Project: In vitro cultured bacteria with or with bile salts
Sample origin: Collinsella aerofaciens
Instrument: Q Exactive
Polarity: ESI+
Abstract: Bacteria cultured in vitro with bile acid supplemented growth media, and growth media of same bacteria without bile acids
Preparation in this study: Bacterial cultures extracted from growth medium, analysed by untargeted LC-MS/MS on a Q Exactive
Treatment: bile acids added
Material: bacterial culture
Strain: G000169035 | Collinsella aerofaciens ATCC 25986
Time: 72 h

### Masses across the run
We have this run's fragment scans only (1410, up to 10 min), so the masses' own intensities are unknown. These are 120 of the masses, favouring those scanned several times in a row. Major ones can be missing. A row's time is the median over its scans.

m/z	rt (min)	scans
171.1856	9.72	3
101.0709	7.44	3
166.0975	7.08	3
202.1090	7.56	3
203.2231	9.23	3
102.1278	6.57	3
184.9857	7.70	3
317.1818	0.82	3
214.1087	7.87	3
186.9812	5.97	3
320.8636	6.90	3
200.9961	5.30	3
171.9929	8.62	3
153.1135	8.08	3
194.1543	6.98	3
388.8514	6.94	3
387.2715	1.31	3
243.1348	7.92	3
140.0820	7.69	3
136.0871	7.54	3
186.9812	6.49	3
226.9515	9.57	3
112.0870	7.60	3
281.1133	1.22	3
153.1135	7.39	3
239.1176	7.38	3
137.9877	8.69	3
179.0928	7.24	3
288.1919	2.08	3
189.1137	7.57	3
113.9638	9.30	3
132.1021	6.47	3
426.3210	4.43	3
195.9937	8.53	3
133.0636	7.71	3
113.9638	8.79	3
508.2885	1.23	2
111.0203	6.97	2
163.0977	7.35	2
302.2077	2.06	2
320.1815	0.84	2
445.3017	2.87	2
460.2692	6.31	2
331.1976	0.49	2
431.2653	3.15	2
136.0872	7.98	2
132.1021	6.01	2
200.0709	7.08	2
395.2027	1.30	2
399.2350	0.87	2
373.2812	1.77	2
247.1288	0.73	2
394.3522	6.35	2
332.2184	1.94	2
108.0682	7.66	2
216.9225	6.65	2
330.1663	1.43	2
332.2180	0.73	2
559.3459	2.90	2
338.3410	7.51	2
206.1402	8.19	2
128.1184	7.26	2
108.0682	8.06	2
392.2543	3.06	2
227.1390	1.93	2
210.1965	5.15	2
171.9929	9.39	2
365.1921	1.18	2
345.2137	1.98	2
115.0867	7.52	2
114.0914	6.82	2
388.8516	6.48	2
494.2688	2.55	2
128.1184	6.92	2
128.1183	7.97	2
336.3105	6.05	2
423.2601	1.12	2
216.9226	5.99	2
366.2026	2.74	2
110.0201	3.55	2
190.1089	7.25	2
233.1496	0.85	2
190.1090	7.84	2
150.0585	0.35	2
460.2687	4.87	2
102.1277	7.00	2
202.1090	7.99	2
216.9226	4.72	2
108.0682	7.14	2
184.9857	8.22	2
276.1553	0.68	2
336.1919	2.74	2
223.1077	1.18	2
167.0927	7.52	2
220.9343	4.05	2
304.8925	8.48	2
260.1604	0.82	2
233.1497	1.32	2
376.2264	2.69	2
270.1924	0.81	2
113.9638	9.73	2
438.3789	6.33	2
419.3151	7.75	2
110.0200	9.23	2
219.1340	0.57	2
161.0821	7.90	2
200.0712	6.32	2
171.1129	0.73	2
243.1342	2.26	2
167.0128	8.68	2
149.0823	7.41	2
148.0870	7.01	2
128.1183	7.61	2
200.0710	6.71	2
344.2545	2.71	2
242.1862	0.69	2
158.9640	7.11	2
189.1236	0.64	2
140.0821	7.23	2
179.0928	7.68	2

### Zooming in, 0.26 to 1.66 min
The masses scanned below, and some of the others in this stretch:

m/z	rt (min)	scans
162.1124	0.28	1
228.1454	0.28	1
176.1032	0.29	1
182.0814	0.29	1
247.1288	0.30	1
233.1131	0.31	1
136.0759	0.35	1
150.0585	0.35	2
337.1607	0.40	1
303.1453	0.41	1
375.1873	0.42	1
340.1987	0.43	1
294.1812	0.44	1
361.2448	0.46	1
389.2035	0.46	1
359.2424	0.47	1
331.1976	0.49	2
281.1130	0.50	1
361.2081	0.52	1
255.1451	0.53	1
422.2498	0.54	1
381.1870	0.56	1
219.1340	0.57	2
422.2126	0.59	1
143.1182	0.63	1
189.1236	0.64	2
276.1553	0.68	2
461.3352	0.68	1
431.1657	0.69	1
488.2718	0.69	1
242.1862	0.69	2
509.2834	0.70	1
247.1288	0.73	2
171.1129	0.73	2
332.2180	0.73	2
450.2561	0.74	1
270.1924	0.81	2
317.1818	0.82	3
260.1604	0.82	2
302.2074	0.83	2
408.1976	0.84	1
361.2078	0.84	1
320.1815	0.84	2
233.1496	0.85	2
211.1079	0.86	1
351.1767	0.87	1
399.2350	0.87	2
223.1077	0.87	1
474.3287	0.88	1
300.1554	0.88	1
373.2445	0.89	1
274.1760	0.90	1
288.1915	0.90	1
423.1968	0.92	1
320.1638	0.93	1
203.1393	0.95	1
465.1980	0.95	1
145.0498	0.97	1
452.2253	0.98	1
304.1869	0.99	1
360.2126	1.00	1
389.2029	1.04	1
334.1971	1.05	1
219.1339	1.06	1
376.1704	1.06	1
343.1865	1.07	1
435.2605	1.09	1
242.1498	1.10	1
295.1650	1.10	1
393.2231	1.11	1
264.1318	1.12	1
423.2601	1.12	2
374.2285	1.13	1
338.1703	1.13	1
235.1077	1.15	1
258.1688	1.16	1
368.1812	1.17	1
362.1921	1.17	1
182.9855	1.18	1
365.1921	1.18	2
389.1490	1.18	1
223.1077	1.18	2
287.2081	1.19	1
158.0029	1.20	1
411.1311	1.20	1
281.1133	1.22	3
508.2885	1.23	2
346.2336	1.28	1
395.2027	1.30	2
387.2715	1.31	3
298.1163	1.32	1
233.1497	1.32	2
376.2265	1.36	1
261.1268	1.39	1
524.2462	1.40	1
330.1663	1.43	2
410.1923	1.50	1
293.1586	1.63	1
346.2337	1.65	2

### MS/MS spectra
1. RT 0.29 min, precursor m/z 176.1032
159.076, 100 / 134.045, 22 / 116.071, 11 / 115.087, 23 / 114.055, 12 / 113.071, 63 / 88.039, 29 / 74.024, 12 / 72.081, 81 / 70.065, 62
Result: Formula C6H13N3O3, ion [M+H]+. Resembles Citrulline (NC(=O)NCCCC(N)C(=O)O) but not peak for peak; possibly an isomer.
Peak assignments:
- 70.065 C4H8N+
- 113.071 C5H9N2O+ (loss of CH5NO2)
- 114.055 C5H8NO2+ (loss of CH6N2O)
- 115.087 C5H11N2O+ (loss of CH3NO2)
- 116.071 C5H10NO2+ (loss of CH4N2O)
- 159.076 C6H11N2O3+ (loss of NH3)

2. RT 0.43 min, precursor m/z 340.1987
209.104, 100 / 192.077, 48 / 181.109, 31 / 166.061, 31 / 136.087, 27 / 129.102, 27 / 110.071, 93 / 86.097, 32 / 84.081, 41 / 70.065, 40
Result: Likely formula C15H25N5O4 ([M+H]+, ion C15H26N5O4+). (p = 0.95).
Peak assignments:
- 70.065 C4H8N+
- 84.081 C5H10N+
- 86.097 C5H12N+
- 110.071 C5H8N3+
- 129.102 C6H13N2O+
- 136.087 C7H10N3+
- 166.061 C7H8N3O2+
- 181.109 C8H13N4O+
- 192.077 C9H10N3O2+
- 209.104 C9H13N4O2+
Structure candidates for C15H25N5O4 [M+H]+, most likely first:
- CCC(C)C(NC(=O)C(Cc1cnc[nH]1)NC(=O)C(C)N)C(=O)O: 0.14
- CC(C)CC(NC(=O)C(Cc1cnc[nH]1)NC(=O)C(C)N)C(=O)O: 0.13
- none of these: 0.73

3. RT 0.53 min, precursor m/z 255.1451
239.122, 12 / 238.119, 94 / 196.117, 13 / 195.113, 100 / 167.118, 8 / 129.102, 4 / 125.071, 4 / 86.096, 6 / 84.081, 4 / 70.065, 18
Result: Ion formula C11H19N4O3+; adduct and structure open. (p = 0.96).
Peak assignments:
- 70.065 C4H8N+
- 86.096 C5H12N+
- 129.102 C6H13N2O+
- 167.118 C9H15N2O+ (loss of C2H4N2O2)
- 195.113 C10H15N2O2+ (loss of CH4N2O)
- 238.119 C11H16N3O3+ (loss of NH3)

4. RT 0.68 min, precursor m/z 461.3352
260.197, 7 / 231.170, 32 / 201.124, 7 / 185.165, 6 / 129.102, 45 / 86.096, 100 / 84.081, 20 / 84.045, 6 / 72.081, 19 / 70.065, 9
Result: Ion formula C22H45N4O6+; adduct and structure open. (p = 0.99).
Peak assignments:
- 70.065 C4H8N+
- 72.081 C4H10N+
- 84.045 C4H6NO+
- 84.081 C5H10N+
- 86.096 C5H12N+
- 129.102 C6H13N2O+
- 185.165 C10H21N2O+
- 201.124 C9H17N2O3+
- 231.170 C11H23N2O3+
- 260.197 C12H26N3O3+
Structure candidates for C11H22N2O3 [2M+H]+, most likely first:
- H-Ile-Val-OH, CCC(C)C(N)C(=O)NC(C(=O)O)C(C)C: 0.24
- Leucylvaline, CC(C)CC(N)C(=O)NC(C(=O)O)C(C)C: 0.12
- none of these: 0.64

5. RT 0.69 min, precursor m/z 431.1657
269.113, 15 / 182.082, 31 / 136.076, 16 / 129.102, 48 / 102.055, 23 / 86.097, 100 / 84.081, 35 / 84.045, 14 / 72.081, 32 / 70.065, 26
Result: Likely formula C18H26N2O10 ([M+H]+, ion C18H27N2O10+). (p = 0.94). Class: Carboxylic acids and derivatives.
Peak assignments:
- 70.065 C4H8N+
- 72.081 C4H10N+
- 84.045 C4H6NO+
- 84.081 C5H10N+
- 86.097 C5H12N+
- 102.055 C4H8NO2+
- 129.102 C6H13N2O+
- 136.076 C8H10NO+
- 182.082 C9H12NO3+
- 269.113 C12H17N2O5+

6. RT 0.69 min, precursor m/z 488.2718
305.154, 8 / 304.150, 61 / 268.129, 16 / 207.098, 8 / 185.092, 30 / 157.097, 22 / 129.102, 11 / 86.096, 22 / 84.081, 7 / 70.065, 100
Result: Likely formula C21H37N5O8 ([M+H]+, ion C21H38N5O8+). (p = 1.00). Class: Polypeptides.
Peak assignments:
- 70.065 C4H8N+
- 84.081 C5H10N+
- 86.096 C5H12N+
- 129.102 C6H13N2O+
- 157.097 C7H13N2O2+
- 185.092 C8H13N2O3+
- 207.098 C7H15N2O5+
- 268.129 C12H18N3O4+
- 304.150 C12H22N3O6+
Structure candidates for C21H37N5O8 [M+H]+, most likely first:
- CC(C)CC(N)C(=O)NC(C)C(=O)N1CCCC1C(=O)NC(CO)C(=O)NC(C(=O)O)C(C)O: 0.07
- CC(C)CC(NC(=O)C(C)N)C(=O)N1CCCC1C(=O)NC(CO)C(=O)NC(C(=O)O)C(C)O (in silico): 0.03
- none of these: 0.90

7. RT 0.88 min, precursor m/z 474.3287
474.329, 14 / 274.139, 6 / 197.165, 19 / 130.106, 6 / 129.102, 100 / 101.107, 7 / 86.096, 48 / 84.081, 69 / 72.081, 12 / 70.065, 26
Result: Likely formula C22H43N5O6 ([M+H]+, ion C22H44N5O6+). (p = 0.98).
Peak assignments:
- 70.065 C4H8N+
- 72.081 C4H10N+
- 84.081 C5H10N+
- 86.096 C5H12N+
- 101.107 C5H13N2+
- 129.102 C6H13N2O+
- 197.165 C11H21N2O+
- 274.139 C11H20N3O5+
- 474.329 precursor

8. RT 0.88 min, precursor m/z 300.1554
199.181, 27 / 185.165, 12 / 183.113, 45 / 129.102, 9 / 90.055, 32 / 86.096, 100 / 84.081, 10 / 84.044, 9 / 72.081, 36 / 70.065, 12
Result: Likely formula C13H21N3O5 ([M+H]+, ion C13H22N3O5+). (p = 0.82).
Peak assignments:
- 70.065 C4H8N+
- 72.081 C4H10N+
- 84.044 C4H6NO+
- 84.081 C5H10N+
- 86.096 C5H12N+
- 90.055 C3H8NO2+
- 129.102 C6H13N2O+
- 183.113 C9H15N2O2+
- 185.165 C10H21N2O+
Structure candidates for C13H21N3O5 [M+H]+, most likely first:
- CC(NC(=O)C(NC(=O)C1CCC(=O)N1)C(C)C)C(=O)O (in silico): 0.11
- CC(NC(=O)C1CCC(=O)N1)C(=O)NC(C(=O)O)C(C)C (in silico): 0.03
- none of these: 0.86

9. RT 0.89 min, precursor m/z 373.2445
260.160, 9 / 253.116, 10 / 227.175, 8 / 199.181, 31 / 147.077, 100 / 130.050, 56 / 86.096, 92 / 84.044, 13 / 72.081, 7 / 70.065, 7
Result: Tentatively Ile-Ile-Gln, CCC(C)C(N)C(=O)NC(C(=O)NC(CCC(N)=O)C(=O)O)C(C)CC or a related isomer (C17H32N4O5, [M+H]+). (p = 0.52).
Peak assignments:
- 70.065 C4H8N+
- 72.081 C4H10N+
- 84.044 C4H6NO+
- 86.096 C5H12N+
- 130.050 C5H8NO3+
- 147.077 C5H11N2O3+
- 199.181 C11H23N2O+
- 227.175 C12H23N2O2+
- 260.160 C11H22N3O4+
Structure candidates for C17H32N4O5 [M+H]+, most likely first:
- Ile-Ile-Gln, CCC(C)C(N)C(=O)NC(C(=O)NC(CCC(N)=O)C(=O)O)C(C)CC: 0.12
- Ile-Leu-Gln, CCC(C)C(N)C(=O)NC(CC(C)C)C(=O)NC(CCC(N)=O)C(=O)O: 0.04
- Leu-Leu-Gln, CC(C)CC(N)C(=O)NC(CC(C)C)C(=O)NC(CCC(N)=O)C(=O)O: 0.03
- none of these: 0.81

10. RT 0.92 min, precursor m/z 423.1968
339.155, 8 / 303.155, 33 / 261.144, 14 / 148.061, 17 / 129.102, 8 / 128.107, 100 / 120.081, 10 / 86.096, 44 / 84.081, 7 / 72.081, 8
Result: Tentatively N-Fructosyl isoleucylglutamate, CCC(C)C(NCC1(O)OCC(O)C(O)C1O)C(=O)NC(CCC(=O)O)C(=O)O or a related isomer (C17H30N2O10, [M+H]+). (p = 0.55).
Peak assignments:
- 72.081 C4H10N+
- 84.081 C5H10N+
- 86.096 C5H12N+
- 120.081 C8H10N+
- 128.107 C7H14NO+
- 129.102 C6H13N2O+
- 148.061 C5H10NO4+
- 261.144 C11H21N2O5+
- 303.155 C13H23N2O6+
- 339.155 C16H23N2O6+
Structure candidates for C17H30N2O10 [M+H]+, most likely first:
- N-Fructosyl isoleucylglutamate, CCC(C)C(NCC1(O)OCC(O)C(O)C1O)C(=O)NC(CCC(=O)O)C(=O)O: 0.17
- none of these: 0.83

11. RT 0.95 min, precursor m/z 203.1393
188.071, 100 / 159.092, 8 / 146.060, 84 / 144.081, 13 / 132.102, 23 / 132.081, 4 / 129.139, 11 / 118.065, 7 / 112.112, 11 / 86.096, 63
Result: Tentative composition C9H19N2O3+. Some main peaks are unassigned, so the spectrum may be mixed.

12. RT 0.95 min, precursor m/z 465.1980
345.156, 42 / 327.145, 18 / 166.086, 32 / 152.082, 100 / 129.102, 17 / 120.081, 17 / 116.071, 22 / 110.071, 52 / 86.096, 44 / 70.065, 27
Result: Likely formula C21H28N4O8 ([M+H]+, ion C21H29N4O8+). (p = 0.85).
Peak assignments:
- 70.065 C4H8N+
- 86.096 C5H12N+
- 110.071 C5H8N3+
- 116.071 C5H10NO2+
- 120.081 C8H10N+
- 129.102 C6H13N2O+
- 152.082 C7H10N3O+
- 166.086 C9H12NO2+

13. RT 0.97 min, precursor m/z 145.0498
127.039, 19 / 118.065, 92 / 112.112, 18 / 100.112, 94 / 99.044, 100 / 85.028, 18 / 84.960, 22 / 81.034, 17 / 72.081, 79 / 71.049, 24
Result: Ion formula C6H9O4+; adduct and structure open. Some main peaks are unassigned, so the spectrum may be mixed.

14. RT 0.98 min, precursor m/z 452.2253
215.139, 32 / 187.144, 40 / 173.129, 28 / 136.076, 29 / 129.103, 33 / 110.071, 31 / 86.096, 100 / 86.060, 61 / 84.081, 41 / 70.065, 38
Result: Tentative composition C18H34N3O10+. (p = 0.77).
Peak assignments:
- 70.065 C4H8N+
- 84.081 C5H10N+
- 86.060 C4H8NO+
- 86.096 C5H12N+
- 110.071 C5H8N3+
- 129.103 C6H13N2O+
- 136.076 C8H10NO+
- 173.129 C8H17N2O2+
- 187.144 C9H19N2O2+
- 215.139 C10H19N2O3+

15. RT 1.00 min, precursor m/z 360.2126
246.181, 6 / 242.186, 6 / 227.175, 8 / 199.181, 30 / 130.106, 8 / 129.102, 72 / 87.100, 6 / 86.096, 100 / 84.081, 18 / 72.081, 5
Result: Likely formula C16H29N3O6 ([M+H]+, ion C16H30N3O6+). (p = 0.95).
Peak assignments:
- 72.081 C4H10N+
- 84.081 C5H10N+
- 86.096 C5H12N+
- 129.102 C6H13N2O+
- 199.181 C11H23N2O+
- 227.175 C12H23N2O2+
- 242.186 C12H24N3O2+
- 246.181 C11H24N3O3+
Structure candidates for C16H29N3O6 [M+H]+, most likely first:
- Ile-Ile-Asp, CCC(C)C(N)C(=O)NC(C(=O)NC(CC(=O)O)C(=O)O)C(C)CC: 0.11
- Ile-Leu-Asp, CCC(C)C(N)C(=O)NC(CC(C)C)C(=O)NC(CC(=O)O)C(=O)O: 0.09
- Leu-Ile-Asp, CCC(C)C(NC(=O)C(N)CC(C)C)C(=O)NC(CC(=O)O)C(=O)O: 0.08
- Leu-Leu-Asp, CC(C)CC(N)C(=O)NC(CC(C)C)C(=O)NC(CC(=O)O)C(=O)O: 0.06
- none of these: 0.66

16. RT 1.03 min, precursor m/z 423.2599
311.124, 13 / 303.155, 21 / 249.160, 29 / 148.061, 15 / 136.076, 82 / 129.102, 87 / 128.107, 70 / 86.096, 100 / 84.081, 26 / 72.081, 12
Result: Likely formula C21H34N4O5 ([M+H]+, ion C21H35N4O5+). (p = 0.80).
Peak assignments:
- 72.081 C4H10N+
- 84.081 C5H10N+
- 86.096 C5H12N+
- 128.107 C7H14NO+
- 129.102 C6H13N2O+
- 136.076 C8H10NO+
- 148.061 C5H10NO4+
- 249.160 C14H21N2O2+
Structure candidates for C21H34N4O5 [M+H]+, most likely first:
- isoleucyltyrosyllysine, CCC(C)C(N)C(=O)NC(Cc1ccc(O)cc1)C(=O)NC(CCCCN)C(=O)O: 0.05
- leucyltyrosyllysine, CC(C)CC(N)C(=O)NC(Cc1ccc(O)cc1)C(=O)NC(CCCCN)C(=O)O: 0.05
- Tyr-Lys-Ile, CCC(C)C(NC(=O)C(CCCCN)NC(=O)C(N)Cc1ccc(O)cc1)C(=O)O: 0.04
- none of these: 0.86

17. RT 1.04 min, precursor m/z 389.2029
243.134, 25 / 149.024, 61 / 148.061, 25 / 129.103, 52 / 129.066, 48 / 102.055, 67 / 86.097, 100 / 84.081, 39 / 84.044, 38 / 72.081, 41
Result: Likely formula C16H28N4O7 ([M+H]+, ion C16H29N4O7+). (p = 0.97).
Peak assignments:
- 72.081 C4H10N+
- 84.044 C4H6NO+
- 84.081 C5H10N+
- 86.097 C5H12N+
- 102.055 C4H8NO2+
- 129.066 C5H9N2O2+
- 129.103 C6H13N2O+
- 148.061 C5H10NO4+
- 149.024 C8H5O3+
- 243.134 C11H19N2O4+
Structure candidates for C16H28N4O7 [M+H]+, most likely first:
- Gln-Glu-Ile, CCC(C)C(NC(=O)C(CCC(=O)O)NC(=O)C(N)CCC(N)=O)C(=O)O: 0.07
- Gln-Glu-Leu, CC(C)CC(NC(=O)C(CCC(=O)O)NC(=O)C(N)CCC(N)=O)C(=O)O: 0.06
- Glu-Gln-Leu, CC(C)CC(NC(=O)C(CCC(N)=O)NC(=O)C(N)CCC(=O)O)C(=O)O: 0.03
- none of these: 0.84

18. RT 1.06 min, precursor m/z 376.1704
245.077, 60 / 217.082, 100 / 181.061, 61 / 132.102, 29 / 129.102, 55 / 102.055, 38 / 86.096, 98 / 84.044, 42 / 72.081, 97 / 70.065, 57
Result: Likely formula C15H25N3O8 ([M+H]+, ion C15H26N3O8+). (p = 0.94). Class: Polypeptides.
Peak assignments:
- 70.065 C4H8N+
- 72.081 C4H10N+
- 84.044 C4H6NO+
- 86.096 C5H12N+
- 102.055 C4H8NO2+
- 129.102 C6H13N2O+
- 132.102 C6H14NO2+
- 181.061 C8H9N2O3+
- 217.082 C8H13N2O5+
- 245.077 C9H13N2O6+
Structure candidates for C15H25N3O8 [M+H]+, most likely first:
- Asp-Glu-Ile, CCC(C)C(NC(=O)C(CCC(=O)O)NC(=O)C(N)CC(=O)O)C(=O)O: 0.12
- Asp-Glu-Leu, CC(C)CC(NC(=O)C(CCC(=O)O)NC(=O)C(N)CC(=O)O)C(=O)O: 0.10
- Glu-Asp-Leu, CC(C)CC(NC(=O)C(CC(=O)O)NC(=O)C(N)CCC(=O)O)C(=O)O: 0.03
- none of these: 0.75

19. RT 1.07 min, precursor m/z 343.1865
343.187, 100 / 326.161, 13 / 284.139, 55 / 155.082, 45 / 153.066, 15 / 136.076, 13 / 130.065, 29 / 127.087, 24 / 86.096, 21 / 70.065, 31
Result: Tentative composition C17H23N6O2+. (p = 0.66).
Peak assignments:
- 70.065 C4H8N+
- 86.096 C5H12N+
- 127.087 C6H11N2O+
- 130.065 C9H8N+
- 136.076 C8H10NO+
- 153.066 C7H9N2O2+
- 155.082 C7H11N2O2+
- 284.139 C16H18N3O2+ (loss of CH5N3)
- 326.161 C17H20N5O2+ (loss of NH3)
- 343.187 precursor
Structure candidates for C17H22N6O2 [M+H]+, most likely first:
- NC(N)=NCCCC1NC(=O)C(Cc2c[nH]c3ccccc23)NC1=O: 0.35
- none of these: 0.65

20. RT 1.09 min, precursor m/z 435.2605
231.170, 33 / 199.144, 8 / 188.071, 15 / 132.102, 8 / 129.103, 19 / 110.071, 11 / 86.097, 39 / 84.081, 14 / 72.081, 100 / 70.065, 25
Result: Tentative composition C22H35N4O5+. The call may need more than this one scan. (p = 0.61).
Peak assignments:
- 70.065 C4H8N+
- 72.081 C4H10N+
- 84.081 C5H10N+
- 86.097 C5H12N+
- 110.071 C5H8N3+
- 129.103 C6H13N2O+
- 132.102 C6H14NO2+
- 188.071 C11H10NO2+
- 199.144 C10H19N2O2+
- 231.170 C11H23N2O3+

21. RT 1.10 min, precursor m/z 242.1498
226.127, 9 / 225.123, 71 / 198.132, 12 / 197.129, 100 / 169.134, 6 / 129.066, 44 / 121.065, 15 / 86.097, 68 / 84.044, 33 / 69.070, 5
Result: Tentatively CC(C)CC1NC(=O)C(CCC(N)=O)NC1=O or a related isomer (C11H19N3O3, [M+H]+). (p = 0.63).
Peak assignments:
- 69.070 C5H9+
- 84.044 C4H6NO+
- 86.097 C5H12N+
- 121.065 C8H9O+
- 129.066 C5H9N2O2+
- 169.134 C9H17N2O+ (loss of C2H3NO2)
- 197.129 C10H17N2O2+ (loss of CH3NO)
- 225.123 C11H17N2O3+ (loss of NH3)

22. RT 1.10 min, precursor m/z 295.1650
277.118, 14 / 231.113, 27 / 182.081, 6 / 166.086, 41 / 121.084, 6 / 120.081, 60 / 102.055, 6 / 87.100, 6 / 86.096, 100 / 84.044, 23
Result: Tentatively H-Leu-Tyr-OH, CC(C)CC(N)C(=O)NC(Cc1ccc(O)cc1)C(=O)O or a related isomer (C15H22N2O4, [M+H]+). (p = 0.54).
Peak assignments:
- 84.044 C4H6NO+
- 86.096 C5H12N+
- 102.055 C4H8NO2+
- 120.081 C8H10N+
- 166.086 C9H12NO2+
- 182.081 C9H12NO3+
- 231.113 C13H15N2O2+

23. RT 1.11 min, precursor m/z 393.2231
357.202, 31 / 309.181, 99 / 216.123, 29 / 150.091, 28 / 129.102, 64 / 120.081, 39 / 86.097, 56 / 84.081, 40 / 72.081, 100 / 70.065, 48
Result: Likely formula C17H32N2O8 ([M+H]+, ion C17H33N2O8+). (p = 0.73). Class: Carboxylic acids and derivatives.
Peak assignments:
- 70.065 C4H8N+
- 72.081 C4H10N+
- 84.081 C5H10N+
- 86.097 C5H12N+
- 120.081 C8H10N+
- 129.102 C6H13N2O+
- 150.091 C9H12NO+
- 216.123 C10H18NO4+
- 309.181 C16H25N2O4+
- 357.202 C17H29N2O6+ (loss of 2 H2O)

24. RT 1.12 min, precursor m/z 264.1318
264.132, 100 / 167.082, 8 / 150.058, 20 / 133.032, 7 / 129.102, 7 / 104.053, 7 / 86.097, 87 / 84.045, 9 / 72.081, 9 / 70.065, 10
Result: Comes out with scan 21, and the two masses fit one molecule, C11H19N3O3, as [M+H]+ there and [M+Na]+ here. So this ion is probably C11H19N3NaO3+.
Peak assignments:
- 70.065 C4H8N+
- 72.081 C4H10N+
- 84.045 C4H6NO+
- 86.097 C5H12N+
- 129.102 C6H13N2O+
- 167.082 C8H11N2O2+ (loss of C3H8NNaO)
- 264.132 precursor

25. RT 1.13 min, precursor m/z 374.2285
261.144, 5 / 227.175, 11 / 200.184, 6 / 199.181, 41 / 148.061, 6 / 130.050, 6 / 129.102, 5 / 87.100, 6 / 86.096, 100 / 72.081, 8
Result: Tentatively Ile-Ile-Glu, CCC(C)C(N)C(=O)NC(C(=O)NC(CCC(=O)O)C(=O)O)C(C)CC or a related isomer (C17H31N3O6, [M+H]+). (p = 0.51).
Peak assignments:
- 72.081 C4H10N+
- 86.096 C5H12N+
- 129.102 C6H13N2O+
- 130.050 C5H8NO3+
- 148.061 C5H10NO4+
- 199.181 C11H23N2O+
- 227.175 C12H23N2O2+
- 261.144 C11H21N2O5+
Structure candidates for C17H31N3O6 [M+H]+, most likely first:
- Ile-Ile-Glu, CCC(C)C(N)C(=O)NC(C(=O)NC(CCC(=O)O)C(=O)O)C(C)CC: 0.16
- Leu-Leu-Glu, CC(C)CC(N)C(=O)NC(CC(C)C)C(=O)NC(CCC(=O)O)C(=O)O: 0.10
- Ile-Leu-Glu, CCC(C)C(N)C(=O)NC(CC(C)C)C(=O)NC(CCC(=O)O)C(=O)O: 0.07
- Leu-Ile-Glu, CCC(C)C(NC(=O)C(N)CC(C)C)C(=O)NC(CCC(=O)O)C(=O)O: 0.05
- none of these: 0.62

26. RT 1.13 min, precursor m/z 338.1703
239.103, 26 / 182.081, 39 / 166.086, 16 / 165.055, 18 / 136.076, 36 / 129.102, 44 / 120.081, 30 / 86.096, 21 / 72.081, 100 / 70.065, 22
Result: Tentatively Val-Gly-Tyr, CC(C)C(N)C(=O)NCC(=O)NC(Cc1ccc(O)cc1)C(=O)O or a related isomer (C16H23N3O5, [M+H]+). (p = 0.52).
Peak assignments:
- 70.065 C4H8N+
- 72.081 C4H10N+
- 86.096 C5H12N+
- 120.081 C8H10N+
- 129.102 C6H13N2O+
- 136.076 C8H10NO+
- 165.055 C9H9O3+
- 166.086 C9H12NO2+
- 182.081 C9H12NO3+
- 239.103 C11H15N2O4+ (loss of C5H9NO)
Structure candidates for C16H23N3O5 [M+H]+, most likely first:
- Val-Gly-Tyr, CC(C)C(N)C(=O)NCC(=O)NC(Cc1ccc(O)cc1)C(=O)O: 0.34
- Gly-Val-Tyr, CC(C)C(NC(=O)CN)C(=O)NC(Cc1ccc(O)cc1)C(=O)O: 0.08
- none of these: 0.58

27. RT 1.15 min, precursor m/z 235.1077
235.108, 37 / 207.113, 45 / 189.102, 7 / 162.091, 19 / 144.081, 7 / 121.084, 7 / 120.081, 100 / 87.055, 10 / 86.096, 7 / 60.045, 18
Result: Tentatively CYCLO(-PHE-SER), O=C1NC(Cc2ccccc2)C(=O)NC1CO or a related isomer (C12H14N2O3, [M+H]+). (p = 0.62).
Peak assignments:
- 60.045 C2H6NO+
- 87.055 C3H7N2O+
- 120.081 C8H10N+
- 144.081 C10H10N+ (loss of C2H5NO3)
- 162.091 C10H12NO+ (loss of C2H3NO2)
- 189.102 C11H13N2O+ (loss of CH2O2)
- 207.113 C11H15N2O2+ (loss of CO)
- 235.108 precursor

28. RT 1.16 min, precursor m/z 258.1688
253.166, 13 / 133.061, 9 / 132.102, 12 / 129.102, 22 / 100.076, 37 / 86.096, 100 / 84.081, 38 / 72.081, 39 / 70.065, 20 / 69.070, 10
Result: Fragments with one fitting formula: 132.102 C6H14NO2+, 100.076 C5H10NO+, 86.096 C5H12N+, 84.081 C5H10N+, 72.081 C4H10N+, 70.065 C4H8N+, 69.070 C5H9+. Often a marker: 86.096 (leucine or isoleucine immonium), 84.081 (lysine or pipecolate immonium), 70.065 (proline immonium); isomers are possible. Ranked ion formulas (unconfirmed): C13H24NO4+ 0.11. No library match.

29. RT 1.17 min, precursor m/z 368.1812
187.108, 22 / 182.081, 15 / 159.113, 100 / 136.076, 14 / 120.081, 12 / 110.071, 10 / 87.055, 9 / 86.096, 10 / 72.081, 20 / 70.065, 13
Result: Tentatively Ser-Val-Tyr, CC(C)C(NC(=O)C(N)CO)C(=O)NC(Cc1ccc(O)cc1)C(=O)O or a related isomer (C17H25N3O6, [M+H]+). (p = 0.52).
Peak assignments:
- 70.065 C4H8N+
- 72.081 C4H10N+
- 86.096 C5H12N+
- 87.055 C3H7N2O+
- 110.071 C5H8N3+
- 120.081 C8H10N+
- 136.076 C8H10NO+
- 159.113 C7H15N2O2+
- 182.081 C9H12NO3+
- 187.108 C8H15N2O3+
Structure candidates for C17H25N3O6 [M+H]+, most likely first:
- Ser-Val-Tyr, CC(C)C(NC(=O)C(N)CO)C(=O)NC(Cc1ccc(O)cc1)C(=O)O: 0.28
- Val-Ser-Tyr, CC(C)C(N)C(=O)NC(CO)C(=O)NC(Cc1ccc(O)cc1)C(=O)O: 0.05
- none of these: 0.67

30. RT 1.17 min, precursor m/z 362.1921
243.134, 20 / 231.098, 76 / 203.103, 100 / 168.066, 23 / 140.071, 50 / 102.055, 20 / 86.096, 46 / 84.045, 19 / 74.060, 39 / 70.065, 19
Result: Likely formula C15H27N3O7 ([M+H]+, ion C15H28N3O7+). (p = 0.98).
Peak assignments:
- 70.065 C4H8N+
- 74.060 C3H8NO+
- 84.045 C4H6NO+
- 86.096 C5H12N+
- 102.055 C4H8NO2+
- 140.071 C7H10NO2+
- 168.066 C8H10NO3+
- 203.103 C8H15N2O4+
- 231.098 C9H15N2O5+
- 243.134 C11H19N2O4+
Structure candidates for C15H27N3O7 [M+H]+, most likely first:
- Thr-Glu-Leu, CC(C)CC(NC(=O)C(CCC(=O)O)NC(=O)C(N)C(C)O)C(=O)O: 0.25
- Thr-Glu-Ile, CCC(C)C(NC(=O)C(CCC(=O)O)NC(=O)C(N)C(C)O)C(=O)O: 0.09
- none of these: 0.66

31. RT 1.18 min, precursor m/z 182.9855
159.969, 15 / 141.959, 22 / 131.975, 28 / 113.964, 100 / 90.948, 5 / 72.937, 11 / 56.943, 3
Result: Likely inorganic or metal-containing ion. (p = 0.80)

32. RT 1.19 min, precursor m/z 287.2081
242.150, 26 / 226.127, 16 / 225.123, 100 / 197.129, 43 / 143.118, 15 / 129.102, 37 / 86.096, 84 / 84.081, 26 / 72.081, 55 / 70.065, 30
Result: Precursor loses C2H7N to 242.150. Fragments with one fitting formula: 143.118 C7H15N2O+, 129.102 C6H13N2O+, 86.096 C5H12N+, 84.081 C5H10N+, 72.081 C4H10N+, 70.065 C4H8N+. Often a marker: 86.096 (leucine or isoleucine immonium), 84.081 (lysine or pipecolate immonium), 70.065 (proline immonium); isomers are possible. Ranked ion formulas (unconfirmed): C13H27N4O3+ 0.18. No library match.

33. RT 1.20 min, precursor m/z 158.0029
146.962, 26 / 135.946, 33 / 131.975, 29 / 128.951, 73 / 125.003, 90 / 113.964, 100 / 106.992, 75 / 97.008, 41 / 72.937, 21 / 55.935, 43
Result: Likely inorganic or metal-containing ion. (p = 0.80)

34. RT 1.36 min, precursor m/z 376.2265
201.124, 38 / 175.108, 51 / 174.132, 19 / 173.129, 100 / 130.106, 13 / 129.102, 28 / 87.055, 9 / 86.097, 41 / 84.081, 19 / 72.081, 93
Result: Fragments with one fitting formula: 173.129 C8H17N2O2+, 129.102 C6H13N2O+, 87.055 C3H7N2O+, 86.097 C5H12N+, 84.081 C5H10N+, 72.081 C4H10N+. Often a marker: 86.097 (leucine or isoleucine immonium), 84.081 (lysine or pipecolate immonium); isomers are possible. Ranked ion formulas (unconfirmed): C17H34N3O4S+ 0.41. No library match.

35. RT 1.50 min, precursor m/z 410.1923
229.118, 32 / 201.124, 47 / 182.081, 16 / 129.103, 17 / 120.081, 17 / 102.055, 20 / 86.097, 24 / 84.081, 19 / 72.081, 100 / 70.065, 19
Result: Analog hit: Glu-Val-Phe | CC(C)C(NC(=O)C(N)CCC(=O)O)C(=O)NC(Cc1ccccc1)C(=O)O | [M+H]+ | delta +15.9949 | +O. Ion C19H28N3O7+, neutral C19H27N3O7. The scaffold is a hypothesis.
Peak assignments:
- 70.065 C4H8N+
- 72.081 C4H10N+
- 84.081 C5H10N+
- 86.097 C5H12N+
- 102.055 C4H8NO2+
- 120.081 C8H10N+
- 129.103 C6H13N2O+
- 182.081 C9H12NO3+
- 201.124 C9H17N2O3+
- 229.118 C10H17N2O4+

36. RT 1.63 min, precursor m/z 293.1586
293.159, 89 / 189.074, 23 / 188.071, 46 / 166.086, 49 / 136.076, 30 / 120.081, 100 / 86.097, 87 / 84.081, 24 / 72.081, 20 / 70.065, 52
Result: Tentatively CC(C)CC1NC(=O)C(CCCNC(N)=O)NC1=O or a related isomer (C12H22N4O3, [M+Na]+). This ion alone may not settle the call. (p = 0.50).
Peak assignments:
- 70.065 C4H8N+
- 72.081 C4H10N+
- 84.081 C5H10N+
- 86.097 C5H12N+
- 120.081 C8H10N+
- 136.076 C8H10NO+
- 166.086 C9H12NO2+
- 189.074 C7H10N4NaO+
- 293.159 precursor

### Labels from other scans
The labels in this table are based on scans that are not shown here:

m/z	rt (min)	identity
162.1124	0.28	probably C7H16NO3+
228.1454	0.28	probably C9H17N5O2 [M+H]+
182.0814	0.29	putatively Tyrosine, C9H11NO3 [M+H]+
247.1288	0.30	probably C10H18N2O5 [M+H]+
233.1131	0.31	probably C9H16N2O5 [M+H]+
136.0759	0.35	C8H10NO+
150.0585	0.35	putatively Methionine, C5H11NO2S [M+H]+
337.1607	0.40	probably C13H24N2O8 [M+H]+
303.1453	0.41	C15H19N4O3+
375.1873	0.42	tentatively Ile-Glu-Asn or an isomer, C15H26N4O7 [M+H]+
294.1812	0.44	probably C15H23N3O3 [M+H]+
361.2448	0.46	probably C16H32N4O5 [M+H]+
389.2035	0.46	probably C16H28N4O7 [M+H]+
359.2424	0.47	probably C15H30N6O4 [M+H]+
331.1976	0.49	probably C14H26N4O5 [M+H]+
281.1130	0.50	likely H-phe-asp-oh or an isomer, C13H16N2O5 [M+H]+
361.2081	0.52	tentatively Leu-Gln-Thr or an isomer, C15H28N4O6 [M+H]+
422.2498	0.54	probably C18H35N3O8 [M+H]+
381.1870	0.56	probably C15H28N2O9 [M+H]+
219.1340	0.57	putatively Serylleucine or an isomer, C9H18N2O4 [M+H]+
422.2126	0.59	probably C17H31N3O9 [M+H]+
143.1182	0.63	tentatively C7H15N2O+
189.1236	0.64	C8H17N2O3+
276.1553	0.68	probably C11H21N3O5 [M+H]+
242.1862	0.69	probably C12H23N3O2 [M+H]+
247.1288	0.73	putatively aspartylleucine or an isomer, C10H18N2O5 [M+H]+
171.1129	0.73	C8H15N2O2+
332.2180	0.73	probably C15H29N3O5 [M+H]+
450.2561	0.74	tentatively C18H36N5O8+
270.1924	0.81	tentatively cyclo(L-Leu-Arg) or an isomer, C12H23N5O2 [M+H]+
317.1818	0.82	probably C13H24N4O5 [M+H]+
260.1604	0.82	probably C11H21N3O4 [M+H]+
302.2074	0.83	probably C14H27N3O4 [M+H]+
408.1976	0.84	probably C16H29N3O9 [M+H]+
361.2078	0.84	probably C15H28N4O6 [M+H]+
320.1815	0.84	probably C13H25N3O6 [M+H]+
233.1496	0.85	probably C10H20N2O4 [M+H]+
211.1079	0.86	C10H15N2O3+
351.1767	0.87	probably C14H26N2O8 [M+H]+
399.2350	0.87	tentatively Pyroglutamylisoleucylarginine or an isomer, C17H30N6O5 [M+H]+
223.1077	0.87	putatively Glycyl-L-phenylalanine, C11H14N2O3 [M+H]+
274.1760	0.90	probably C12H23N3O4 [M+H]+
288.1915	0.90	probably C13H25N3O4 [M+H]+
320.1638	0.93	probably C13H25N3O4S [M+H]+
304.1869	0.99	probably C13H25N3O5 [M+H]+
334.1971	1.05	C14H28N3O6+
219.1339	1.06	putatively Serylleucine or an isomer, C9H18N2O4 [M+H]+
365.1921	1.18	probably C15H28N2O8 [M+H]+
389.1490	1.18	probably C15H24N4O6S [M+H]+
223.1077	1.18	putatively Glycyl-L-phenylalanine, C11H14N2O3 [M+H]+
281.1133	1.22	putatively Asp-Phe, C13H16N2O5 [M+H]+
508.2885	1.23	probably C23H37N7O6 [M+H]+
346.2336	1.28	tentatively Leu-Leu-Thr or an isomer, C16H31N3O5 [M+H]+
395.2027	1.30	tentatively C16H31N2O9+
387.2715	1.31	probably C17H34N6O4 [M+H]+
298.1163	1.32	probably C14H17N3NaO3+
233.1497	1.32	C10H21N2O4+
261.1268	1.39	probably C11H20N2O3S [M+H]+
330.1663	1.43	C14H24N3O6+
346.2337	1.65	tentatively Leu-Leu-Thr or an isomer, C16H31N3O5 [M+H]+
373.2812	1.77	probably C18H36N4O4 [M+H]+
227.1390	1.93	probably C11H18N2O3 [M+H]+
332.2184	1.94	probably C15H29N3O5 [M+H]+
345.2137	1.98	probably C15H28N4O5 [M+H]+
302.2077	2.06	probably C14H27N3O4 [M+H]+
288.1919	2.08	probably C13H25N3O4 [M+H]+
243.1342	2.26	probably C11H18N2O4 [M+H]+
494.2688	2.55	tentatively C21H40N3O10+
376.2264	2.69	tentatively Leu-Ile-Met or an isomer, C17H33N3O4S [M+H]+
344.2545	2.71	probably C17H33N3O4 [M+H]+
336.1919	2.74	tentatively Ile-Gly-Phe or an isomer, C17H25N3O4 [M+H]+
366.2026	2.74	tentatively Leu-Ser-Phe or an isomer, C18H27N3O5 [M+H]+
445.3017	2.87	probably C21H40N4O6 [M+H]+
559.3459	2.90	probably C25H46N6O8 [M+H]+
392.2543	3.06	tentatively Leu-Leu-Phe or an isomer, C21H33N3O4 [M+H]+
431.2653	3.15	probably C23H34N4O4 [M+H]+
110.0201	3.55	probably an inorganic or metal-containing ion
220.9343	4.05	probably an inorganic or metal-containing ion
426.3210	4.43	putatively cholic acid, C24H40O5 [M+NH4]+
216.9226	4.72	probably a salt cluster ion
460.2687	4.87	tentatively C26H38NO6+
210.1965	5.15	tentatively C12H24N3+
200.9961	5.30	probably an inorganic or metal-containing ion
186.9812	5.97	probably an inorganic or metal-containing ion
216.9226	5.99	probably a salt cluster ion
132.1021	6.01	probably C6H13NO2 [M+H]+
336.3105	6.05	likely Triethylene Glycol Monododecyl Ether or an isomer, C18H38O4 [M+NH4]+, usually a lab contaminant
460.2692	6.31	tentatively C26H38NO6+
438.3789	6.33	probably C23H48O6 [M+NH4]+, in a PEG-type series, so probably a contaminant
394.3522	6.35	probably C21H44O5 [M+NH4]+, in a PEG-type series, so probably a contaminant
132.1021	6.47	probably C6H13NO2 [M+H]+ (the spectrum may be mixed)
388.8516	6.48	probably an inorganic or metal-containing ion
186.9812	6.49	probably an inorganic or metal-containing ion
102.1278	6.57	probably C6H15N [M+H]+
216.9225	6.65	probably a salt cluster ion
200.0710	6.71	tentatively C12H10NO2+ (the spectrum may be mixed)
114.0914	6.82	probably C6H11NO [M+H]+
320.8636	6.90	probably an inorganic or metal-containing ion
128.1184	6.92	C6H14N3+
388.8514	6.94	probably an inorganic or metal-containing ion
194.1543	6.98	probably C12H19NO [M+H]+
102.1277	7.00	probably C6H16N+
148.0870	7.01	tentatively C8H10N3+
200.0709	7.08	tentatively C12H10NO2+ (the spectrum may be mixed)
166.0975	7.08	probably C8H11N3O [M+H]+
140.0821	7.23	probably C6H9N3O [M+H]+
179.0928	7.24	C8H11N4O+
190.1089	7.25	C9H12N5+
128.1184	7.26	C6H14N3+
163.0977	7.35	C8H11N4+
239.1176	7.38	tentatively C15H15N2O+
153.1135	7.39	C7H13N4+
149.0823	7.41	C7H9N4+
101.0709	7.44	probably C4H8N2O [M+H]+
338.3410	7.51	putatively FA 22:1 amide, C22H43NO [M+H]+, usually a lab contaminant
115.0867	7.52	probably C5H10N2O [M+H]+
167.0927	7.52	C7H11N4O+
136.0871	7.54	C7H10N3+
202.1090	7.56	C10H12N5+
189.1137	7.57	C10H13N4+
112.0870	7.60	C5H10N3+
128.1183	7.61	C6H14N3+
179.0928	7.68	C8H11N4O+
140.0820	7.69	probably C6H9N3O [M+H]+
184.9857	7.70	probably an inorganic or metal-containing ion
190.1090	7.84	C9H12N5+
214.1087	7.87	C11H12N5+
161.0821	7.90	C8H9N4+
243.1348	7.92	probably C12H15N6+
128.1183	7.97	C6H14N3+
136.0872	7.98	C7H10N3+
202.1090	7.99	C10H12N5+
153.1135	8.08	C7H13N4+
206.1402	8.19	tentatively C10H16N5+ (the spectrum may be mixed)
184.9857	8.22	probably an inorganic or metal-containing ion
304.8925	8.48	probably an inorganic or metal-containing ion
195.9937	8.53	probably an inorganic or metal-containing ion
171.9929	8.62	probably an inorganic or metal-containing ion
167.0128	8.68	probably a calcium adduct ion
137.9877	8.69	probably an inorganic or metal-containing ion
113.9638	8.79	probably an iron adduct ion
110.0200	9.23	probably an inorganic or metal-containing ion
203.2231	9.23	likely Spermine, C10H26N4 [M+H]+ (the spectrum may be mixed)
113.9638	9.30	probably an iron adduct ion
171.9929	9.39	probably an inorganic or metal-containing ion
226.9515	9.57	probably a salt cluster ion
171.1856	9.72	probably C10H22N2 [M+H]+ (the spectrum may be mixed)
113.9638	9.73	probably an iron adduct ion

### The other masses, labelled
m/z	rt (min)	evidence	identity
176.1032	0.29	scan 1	tentatively Citrulline or an isomer, C6H13N3O3 [M+H]+
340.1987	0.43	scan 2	probably C15H25N5O4 [M+H]+
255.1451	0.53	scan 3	C11H19N4O3+
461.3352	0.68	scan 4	C22H45N4O6+
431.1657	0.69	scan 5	probably C18H26N2O10 [M+H]+
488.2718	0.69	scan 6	probably C21H37N5O8 [M+H]+
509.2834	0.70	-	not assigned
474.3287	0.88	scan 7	probably C22H43N5O6 [M+H]+
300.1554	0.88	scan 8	probably C13H21N3O5 [M+H]+
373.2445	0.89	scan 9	tentatively Ile-Ile-Gln or an isomer, C17H32N4O5 [M+H]+
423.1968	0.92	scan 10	tentatively N-Fructosyl isoleucylglutamate or an isomer, C17H30N2O10 [M+H]+
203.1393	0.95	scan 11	tentatively C9H19N2O3+ (the spectrum may be mixed)
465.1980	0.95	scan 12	probably C21H28N4O8 [M+H]+
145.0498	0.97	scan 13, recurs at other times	probably C6H9O4+ (the spectrum may be mixed) (perhaps background, or a peak's tail)
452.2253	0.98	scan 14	tentatively C18H34N3O10+
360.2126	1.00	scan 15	probably C16H29N3O6 [M+H]+
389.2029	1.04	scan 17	probably C16H28N4O7 [M+H]+
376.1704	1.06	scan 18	probably C15H25N3O8 [M+H]+
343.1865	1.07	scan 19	tentatively C17H23N6O2+
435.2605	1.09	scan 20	tentatively C22H35N4O5+
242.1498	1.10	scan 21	tentatively CC(C)CC1NC(=O)C(CCC(N)=O)NC1=O or an isomer, C11H19N3O3 [M+H]+
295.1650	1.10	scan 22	tentatively H-Leu-Tyr-OH or an isomer, C15H22N2O4 [M+H]+
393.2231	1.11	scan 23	probably C17H32N2O8 [M+H]+
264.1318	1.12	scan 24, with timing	probably [M+Na]+ of the molecule that gives 242.1498 (tentatively CC(C)CC1NC(=O)C(CCC(N)=O)NC1=O or an isomer)
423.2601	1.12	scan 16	probably C21H34N4O5 [M+H]+
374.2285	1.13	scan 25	tentatively Ile-Ile-Glu or an isomer, C17H31N3O6 [M+H]+
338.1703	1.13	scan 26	tentatively Val-Gly-Tyr or an isomer, C16H23N3O5 [M+H]+
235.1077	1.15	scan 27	tentatively CYCLO(-PHE-SER) or an isomer, C12H14N2O3 [M+H]+
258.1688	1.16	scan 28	not assigned
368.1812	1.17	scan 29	tentatively Ser-Val-Tyr or an isomer, C17H25N3O6 [M+H]+
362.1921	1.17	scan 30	probably C15H27N3O7 [M+H]+
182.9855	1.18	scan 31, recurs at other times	probably an inorganic or metal-containing ion (perhaps background, or a peak's tail)
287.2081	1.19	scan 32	not assigned
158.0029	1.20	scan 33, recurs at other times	probably an inorganic or metal-containing ion (perhaps background, or a peak's tail)
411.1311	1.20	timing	probably [M+Na]+ of the molecule that gives 389.1490 (C15H24N4O6S)
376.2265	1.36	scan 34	not assigned
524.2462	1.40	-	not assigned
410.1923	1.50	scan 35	probably C19H27N3O7 [M+H]+
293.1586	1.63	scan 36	tentatively CC(C)CC1NC(=O)C(CCCNC(N)=O)NC1=O or an isomer, C12H22N4O3 [M+Na]+
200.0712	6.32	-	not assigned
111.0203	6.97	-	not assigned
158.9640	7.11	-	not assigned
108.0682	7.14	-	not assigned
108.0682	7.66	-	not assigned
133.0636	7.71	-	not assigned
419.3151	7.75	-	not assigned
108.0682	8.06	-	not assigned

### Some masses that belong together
- At 1.10 min, 2 masses probably come from one molecule, tentatively CC(C)CC1NC(=O)C(CCC(N)=O)NC1=O or an isomer (C11H19N3O3): 242.1498 [M+H]+ and 264.1318 [M+Na]+.
- At 1.18 min, 2 masses probably come from one molecule, C15H24N4O6S: 389.1490 [M+H]+ and 411.1311 [M+Na]+.